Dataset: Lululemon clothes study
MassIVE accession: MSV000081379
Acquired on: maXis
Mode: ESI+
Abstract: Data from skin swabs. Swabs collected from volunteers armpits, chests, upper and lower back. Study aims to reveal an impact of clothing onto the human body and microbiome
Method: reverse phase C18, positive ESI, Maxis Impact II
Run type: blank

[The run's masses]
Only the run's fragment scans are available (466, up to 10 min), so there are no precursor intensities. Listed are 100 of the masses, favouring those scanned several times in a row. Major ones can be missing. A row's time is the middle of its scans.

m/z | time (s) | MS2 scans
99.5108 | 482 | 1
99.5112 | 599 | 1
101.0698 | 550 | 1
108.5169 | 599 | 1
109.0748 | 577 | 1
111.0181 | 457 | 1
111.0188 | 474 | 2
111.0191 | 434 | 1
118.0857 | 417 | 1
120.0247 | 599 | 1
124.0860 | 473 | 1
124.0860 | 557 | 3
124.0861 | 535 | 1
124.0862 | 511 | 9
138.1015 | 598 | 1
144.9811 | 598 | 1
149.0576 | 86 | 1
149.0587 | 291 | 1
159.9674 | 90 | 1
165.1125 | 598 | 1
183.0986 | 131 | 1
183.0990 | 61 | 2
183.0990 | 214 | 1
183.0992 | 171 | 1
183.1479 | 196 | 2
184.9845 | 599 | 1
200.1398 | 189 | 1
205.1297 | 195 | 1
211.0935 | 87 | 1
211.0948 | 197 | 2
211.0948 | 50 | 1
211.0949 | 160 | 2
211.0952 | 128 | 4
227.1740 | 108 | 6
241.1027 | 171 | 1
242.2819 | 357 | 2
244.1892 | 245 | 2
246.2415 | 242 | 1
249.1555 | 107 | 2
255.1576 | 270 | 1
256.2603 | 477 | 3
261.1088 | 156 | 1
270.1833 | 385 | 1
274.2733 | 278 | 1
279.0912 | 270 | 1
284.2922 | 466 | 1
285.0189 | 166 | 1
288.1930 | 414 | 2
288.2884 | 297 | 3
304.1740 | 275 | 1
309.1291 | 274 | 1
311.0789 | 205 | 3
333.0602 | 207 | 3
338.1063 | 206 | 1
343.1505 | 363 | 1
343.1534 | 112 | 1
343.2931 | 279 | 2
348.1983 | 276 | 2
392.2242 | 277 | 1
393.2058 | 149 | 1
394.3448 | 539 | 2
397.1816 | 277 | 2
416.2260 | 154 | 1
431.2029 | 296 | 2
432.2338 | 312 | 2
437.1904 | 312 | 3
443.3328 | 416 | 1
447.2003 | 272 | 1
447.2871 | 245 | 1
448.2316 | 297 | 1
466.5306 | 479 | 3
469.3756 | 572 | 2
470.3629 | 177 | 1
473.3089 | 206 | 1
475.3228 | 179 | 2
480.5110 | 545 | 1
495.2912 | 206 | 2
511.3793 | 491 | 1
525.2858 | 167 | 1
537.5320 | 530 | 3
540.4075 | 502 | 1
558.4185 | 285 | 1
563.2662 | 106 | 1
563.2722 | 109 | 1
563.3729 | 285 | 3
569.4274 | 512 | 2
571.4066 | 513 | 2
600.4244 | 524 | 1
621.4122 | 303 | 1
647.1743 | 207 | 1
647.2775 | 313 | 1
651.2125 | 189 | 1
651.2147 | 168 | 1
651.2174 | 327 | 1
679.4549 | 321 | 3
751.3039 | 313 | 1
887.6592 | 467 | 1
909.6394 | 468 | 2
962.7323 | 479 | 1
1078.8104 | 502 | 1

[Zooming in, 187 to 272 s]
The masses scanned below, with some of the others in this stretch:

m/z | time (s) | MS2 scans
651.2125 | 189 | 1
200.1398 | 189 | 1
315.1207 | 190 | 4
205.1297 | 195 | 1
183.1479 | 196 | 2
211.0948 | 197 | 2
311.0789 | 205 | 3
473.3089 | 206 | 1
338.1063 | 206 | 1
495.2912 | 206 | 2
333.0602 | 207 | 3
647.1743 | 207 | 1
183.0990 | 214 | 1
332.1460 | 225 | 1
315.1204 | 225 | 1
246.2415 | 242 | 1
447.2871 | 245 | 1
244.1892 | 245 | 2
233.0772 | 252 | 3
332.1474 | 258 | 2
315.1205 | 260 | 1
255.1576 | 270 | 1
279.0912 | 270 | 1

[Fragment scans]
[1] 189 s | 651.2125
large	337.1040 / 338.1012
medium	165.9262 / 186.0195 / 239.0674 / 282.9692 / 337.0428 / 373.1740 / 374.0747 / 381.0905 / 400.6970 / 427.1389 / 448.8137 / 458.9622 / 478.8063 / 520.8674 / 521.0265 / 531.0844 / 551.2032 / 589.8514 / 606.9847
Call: [2M+Na]+ of C18H18O5; best candidate, uncertain: Diethylene glycol dibenzoate, O=C(OCCOCCOC(=O)c1ccccc1)c1ccccc1. This ion alone may not settle the call. (p = 0.58).
Peaks:
- 239.0674 = C13H12NaO3+
- 373.1740 = C23H26NaO3+

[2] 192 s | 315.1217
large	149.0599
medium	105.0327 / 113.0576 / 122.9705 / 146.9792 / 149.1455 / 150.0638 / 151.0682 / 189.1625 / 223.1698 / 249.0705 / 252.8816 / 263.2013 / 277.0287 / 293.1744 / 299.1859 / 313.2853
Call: [M+H]+ of C18H18O5; best candidate, uncertain: Diethylene glycol dibenzoate, O=C(OCCOCCOC(=O)c1ccccc1)c1ccccc1. Much of the strong signal is not assigned to this ion.

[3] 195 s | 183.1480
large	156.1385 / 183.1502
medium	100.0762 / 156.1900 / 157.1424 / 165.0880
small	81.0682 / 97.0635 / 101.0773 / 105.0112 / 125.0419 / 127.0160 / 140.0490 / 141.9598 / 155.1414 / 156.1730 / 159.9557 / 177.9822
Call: Likely formula C10H18N2O ([M+H]+, ion C10H19N2O+). A better scan would help confirm this. (p = 0.89).
Peaks:
- 81.0682 = C6H9+
- 97.0635 = C6H9O+
- 100.0762 = C5H10NO+
- 156.1385 = C9H18NO+
- 183.1502 = C10H19N2O+ (precursor)

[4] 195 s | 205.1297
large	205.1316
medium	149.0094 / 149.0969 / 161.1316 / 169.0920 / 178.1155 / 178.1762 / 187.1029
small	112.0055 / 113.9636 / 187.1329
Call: Comes out with scan 3, and the two masses fit one molecule, C10H18N2O, as [M+H]+ there and [M+Na]+ here. The ion is then C10H18N2NaO+.

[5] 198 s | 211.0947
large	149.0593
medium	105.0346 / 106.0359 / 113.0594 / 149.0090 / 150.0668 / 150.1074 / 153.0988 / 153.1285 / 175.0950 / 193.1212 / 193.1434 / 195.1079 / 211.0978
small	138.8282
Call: [M+H]+ of C11H14O4, probably 2-(2-Hydroxyethoxy)ethyl benzoate, O=C(OCCOCCO)c1ccccc1. (p = 0.71). Class: Benzene and substituted derivatives. A better scan would help confirm this.
Candidates for C11H14O4 [M+H]+, with the chance of each:
- 2-(2-Hydroxyethoxy)ethyl benzoate, O=C(OCCOCCO)c1ccccc1, p=71%
- not listed, p=29%
Peaks:
- 105.0346 = C7H5O+ benzoyl
- 113.0594 = C6H9O2+
- 149.0593 = C9H9O2+ (*CCOC(=O)c1ccccc1)
- 211.0978 = C11H15O4+ (precursor)

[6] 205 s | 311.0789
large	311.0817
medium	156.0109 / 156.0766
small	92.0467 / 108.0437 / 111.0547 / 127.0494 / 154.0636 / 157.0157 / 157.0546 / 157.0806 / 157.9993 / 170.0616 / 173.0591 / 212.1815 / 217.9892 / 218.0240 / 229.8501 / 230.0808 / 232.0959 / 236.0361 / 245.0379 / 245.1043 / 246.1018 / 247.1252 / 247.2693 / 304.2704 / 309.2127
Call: Tentative: Sulfadimethoxine (C12H14N4O4S, [M+H]+), COc1cc(NS(=O)(=O)c2ccc(N)cc2)nc(OC)n1, or a close isomer. The isomer Sulfadoxine (COc1ncnc(NS(=O)(=O)c2ccc(N)cc2)c1OC) fits about as well.
Peaks:
- 108.0437 = C6H6NO+
- 127.0494 = C5H7N2O2+
- 156.0109 = C6H6NO2S+
- 156.0766 = C6H10N3O2+
- 218.0240 = C6H8N3O4S+
- 236.0361 = C11H10NO3S+
- 245.1043 = C12H13N4O2+
- 311.0817 = C12H15N4O4S+ (precursor)

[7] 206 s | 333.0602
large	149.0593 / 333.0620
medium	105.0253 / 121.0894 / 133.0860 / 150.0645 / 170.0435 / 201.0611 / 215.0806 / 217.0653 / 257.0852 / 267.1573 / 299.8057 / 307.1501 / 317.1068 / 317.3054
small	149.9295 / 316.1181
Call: Elutes with scan 6, and together they fit one molecule, C12H14N4O4S, as [M+H]+ there and [M+Na]+ here. [M+Na]+ of C12H14N4O4S; best candidate, uncertain: Sulfadimethoxine, COc1cc(NS(=O)(=O)c2ccc(N)cc2)nc(OC)n1. (p = 0.67). Class: Benzene and substituted derivatives. This ion alone may not settle the call.
Peaks:
- 149.0593 = C9H9O2+
- 215.0806 = C10H12N2NaO2+
- 333.0620 = C12H14N4NaO4S+ (precursor)

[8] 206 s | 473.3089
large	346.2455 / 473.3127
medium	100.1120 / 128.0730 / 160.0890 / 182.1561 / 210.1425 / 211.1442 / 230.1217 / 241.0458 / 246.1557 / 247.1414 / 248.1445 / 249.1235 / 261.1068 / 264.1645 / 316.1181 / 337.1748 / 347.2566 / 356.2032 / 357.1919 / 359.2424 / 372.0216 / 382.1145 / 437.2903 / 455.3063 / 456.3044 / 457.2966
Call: Neutral losses: 2 H2O to 437.2903. By mass alone: 100.1120 C6H14N+.

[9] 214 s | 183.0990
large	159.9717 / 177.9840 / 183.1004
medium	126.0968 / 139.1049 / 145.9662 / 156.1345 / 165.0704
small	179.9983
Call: Likely inorganic or metal-containing ion. A better scan would help confirm this. (p = 0.78)

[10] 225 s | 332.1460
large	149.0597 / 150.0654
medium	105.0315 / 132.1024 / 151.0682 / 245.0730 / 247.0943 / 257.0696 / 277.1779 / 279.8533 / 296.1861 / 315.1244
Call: Composition C18H22NO5+; not identified further. A better scan would help confirm this. (p = 0.96).
Peaks:
- 132.1024 = C6H14NO2+
- 149.0597 = C9H9O2+
- 247.0943 = C14H15O4+
- 315.1244 = C18H19O5+

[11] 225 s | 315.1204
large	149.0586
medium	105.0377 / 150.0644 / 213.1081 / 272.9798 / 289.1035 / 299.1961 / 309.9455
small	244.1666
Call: Tentative composition C18H19O5+. A better scan would help confirm this.

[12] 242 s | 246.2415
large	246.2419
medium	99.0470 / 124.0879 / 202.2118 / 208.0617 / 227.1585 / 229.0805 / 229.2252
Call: Tentative composition C14H32NO2+. A better scan would help confirm this.

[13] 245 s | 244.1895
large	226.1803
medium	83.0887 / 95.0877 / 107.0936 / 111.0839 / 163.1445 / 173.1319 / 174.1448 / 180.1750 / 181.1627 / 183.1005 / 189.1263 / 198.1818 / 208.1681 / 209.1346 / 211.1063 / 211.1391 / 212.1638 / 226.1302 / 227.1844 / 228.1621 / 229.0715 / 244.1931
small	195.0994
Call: [M+H]+ of C13H25NO3; probably N-Undecanoylglycine, CCCCCCCCCCC(=O)NCC(=O)O or a near isomer. (p = 0.71).
Peaks:
- 173.1319 = C13H17+
- 180.1750 = C12H22N+
- 208.1681 = C13H22NO+
- 212.1638 = C12H22NO2+
- 226.1803 = C13H24NO2+
- 228.1621 = C12H22NO3+
- 244.1931 = C13H26NO3+ (precursor)

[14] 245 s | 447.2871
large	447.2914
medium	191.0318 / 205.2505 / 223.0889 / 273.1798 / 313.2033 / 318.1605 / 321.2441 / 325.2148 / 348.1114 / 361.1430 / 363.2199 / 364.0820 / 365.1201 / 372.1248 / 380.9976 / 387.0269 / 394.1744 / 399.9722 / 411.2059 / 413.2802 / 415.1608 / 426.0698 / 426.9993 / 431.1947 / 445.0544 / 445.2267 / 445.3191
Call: Tentative composition C21H44NaO8+. This ion alone may not settle the call. Much of the strong signal is not assigned to this ion.

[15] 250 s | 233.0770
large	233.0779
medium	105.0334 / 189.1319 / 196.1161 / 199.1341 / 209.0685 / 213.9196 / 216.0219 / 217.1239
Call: Tentative composition C11H14NaO4+. A better scan would help confirm this.

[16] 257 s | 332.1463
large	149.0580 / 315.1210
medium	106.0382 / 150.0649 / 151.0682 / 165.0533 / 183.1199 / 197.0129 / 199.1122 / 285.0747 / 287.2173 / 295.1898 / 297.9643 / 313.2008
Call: Tentative composition C18H22NO5+. This ion alone may not settle the call. Much of the strong signal is not assigned to this ion.

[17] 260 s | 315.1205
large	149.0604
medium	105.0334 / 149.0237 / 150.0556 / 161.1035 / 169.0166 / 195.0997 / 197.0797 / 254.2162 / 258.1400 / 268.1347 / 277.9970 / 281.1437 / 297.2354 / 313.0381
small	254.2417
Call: [M+H]+ of C18H18O5, probably Diethylene glycol dibenzoate, O=C(OCCOCCOC(=O)c1ccccc1)c1ccccc1. A better scan would help confirm this. (p = 0.90).
Candidates for C18H18O5 [M+H]+, with the chance of each:
- Diethylene glycol dibenzoate, O=C(OCCOCCOC(=O)c1ccccc1)c1ccccc1, p=90%
- not listed, p=10%
Peaks:
- 105.0334 = C7H5O+ benzoyl
- 149.0237 = C8H5O3+
- 149.0604 = C9H9O2+ (*CCOC(=O)c1ccccc1)
- 195.0997 = C11H15O3+ (*CCOCCOC(=O)c1ccccc1)
- 197.0797 = C10H13O4+

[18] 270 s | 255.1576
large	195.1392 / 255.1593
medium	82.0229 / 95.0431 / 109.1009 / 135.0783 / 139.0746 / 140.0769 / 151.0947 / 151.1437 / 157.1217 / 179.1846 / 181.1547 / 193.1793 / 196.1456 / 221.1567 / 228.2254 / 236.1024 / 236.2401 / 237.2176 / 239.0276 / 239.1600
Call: Tentative composition C14H23O4+. A better scan would help confirm this.

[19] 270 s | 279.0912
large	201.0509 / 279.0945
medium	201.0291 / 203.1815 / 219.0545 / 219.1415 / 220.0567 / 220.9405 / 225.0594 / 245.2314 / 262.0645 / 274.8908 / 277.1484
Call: Tentative composition C18H16OP+. A better scan would help confirm this.

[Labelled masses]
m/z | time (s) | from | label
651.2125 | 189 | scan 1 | tentatively Diethylene glycol dibenzoate, C18H18O5 [2M+Na]+, usually a lab contaminant
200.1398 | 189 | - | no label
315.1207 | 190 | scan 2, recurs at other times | tentatively Diethylene glycol dibenzoate, C18H18O5 [M+H]+ (the spectrum may be mixed), usually a lab contaminant (perhaps background, or a peak's tail)
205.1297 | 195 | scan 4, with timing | probably [M+Na]+ of the molecule that gives 183.1479 (C10H18N2O)
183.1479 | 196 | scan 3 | probably C10H18N2O [M+H]+
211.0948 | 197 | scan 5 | likely 2-(2-Hydroxyethoxy)ethyl benzoate, C11H14O4 [M+H]+, usually a lab contaminant
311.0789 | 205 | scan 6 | tentatively Sulfadimethoxine or an isomer, C12H14N4O4S [M+H]+, often an added standard
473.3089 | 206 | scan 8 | no label
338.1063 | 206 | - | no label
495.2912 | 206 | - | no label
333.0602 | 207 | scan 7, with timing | probably [M+Na]+ of the molecule that gives 311.0789 (tentatively Sulfadimethoxine or an isomer), often an added standard
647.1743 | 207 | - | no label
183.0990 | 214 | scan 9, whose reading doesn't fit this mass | no label
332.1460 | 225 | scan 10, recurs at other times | probably C18H22NO5+ (perhaps background, or a peak's tail)
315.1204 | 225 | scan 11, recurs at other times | tentatively C18H19O5+ (perhaps background, or a peak's tail)
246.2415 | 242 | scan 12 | tentatively C14H32NO2+
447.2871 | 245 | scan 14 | tentatively C21H44NaO8+ (the spectrum may be mixed)
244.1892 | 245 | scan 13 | likely N-Undecanoylglycine or an isomer, C13H25NO3 [M+H]+
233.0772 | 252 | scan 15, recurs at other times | tentatively C11H14NaO4+ (perhaps background, or a peak's tail)
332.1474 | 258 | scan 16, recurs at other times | tentatively C18H22NO5+ (the spectrum may be mixed) (perhaps background, or a peak's tail)
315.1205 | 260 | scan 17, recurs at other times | likely Diethylene glycol dibenzoate, C18H18O5 [M+H]+, usually a lab contaminant (perhaps background, or a peak's tail)
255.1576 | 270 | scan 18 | tentatively C14H23O4+
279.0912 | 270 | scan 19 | tentatively C18H16OP+

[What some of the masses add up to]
- At 196 s, 2 masses probably come from one molecule, C10H18N2O: 183.1479 [M+H]+ and 205.1297 [M+Na]+.
- At 205 s, 2 masses probably come from one molecule, tentatively Sulfadimethoxine or an isomer (C12H14N4O4S), often an added standard: 311.0789 [M+H]+ and 333.0602 [M+Na]+.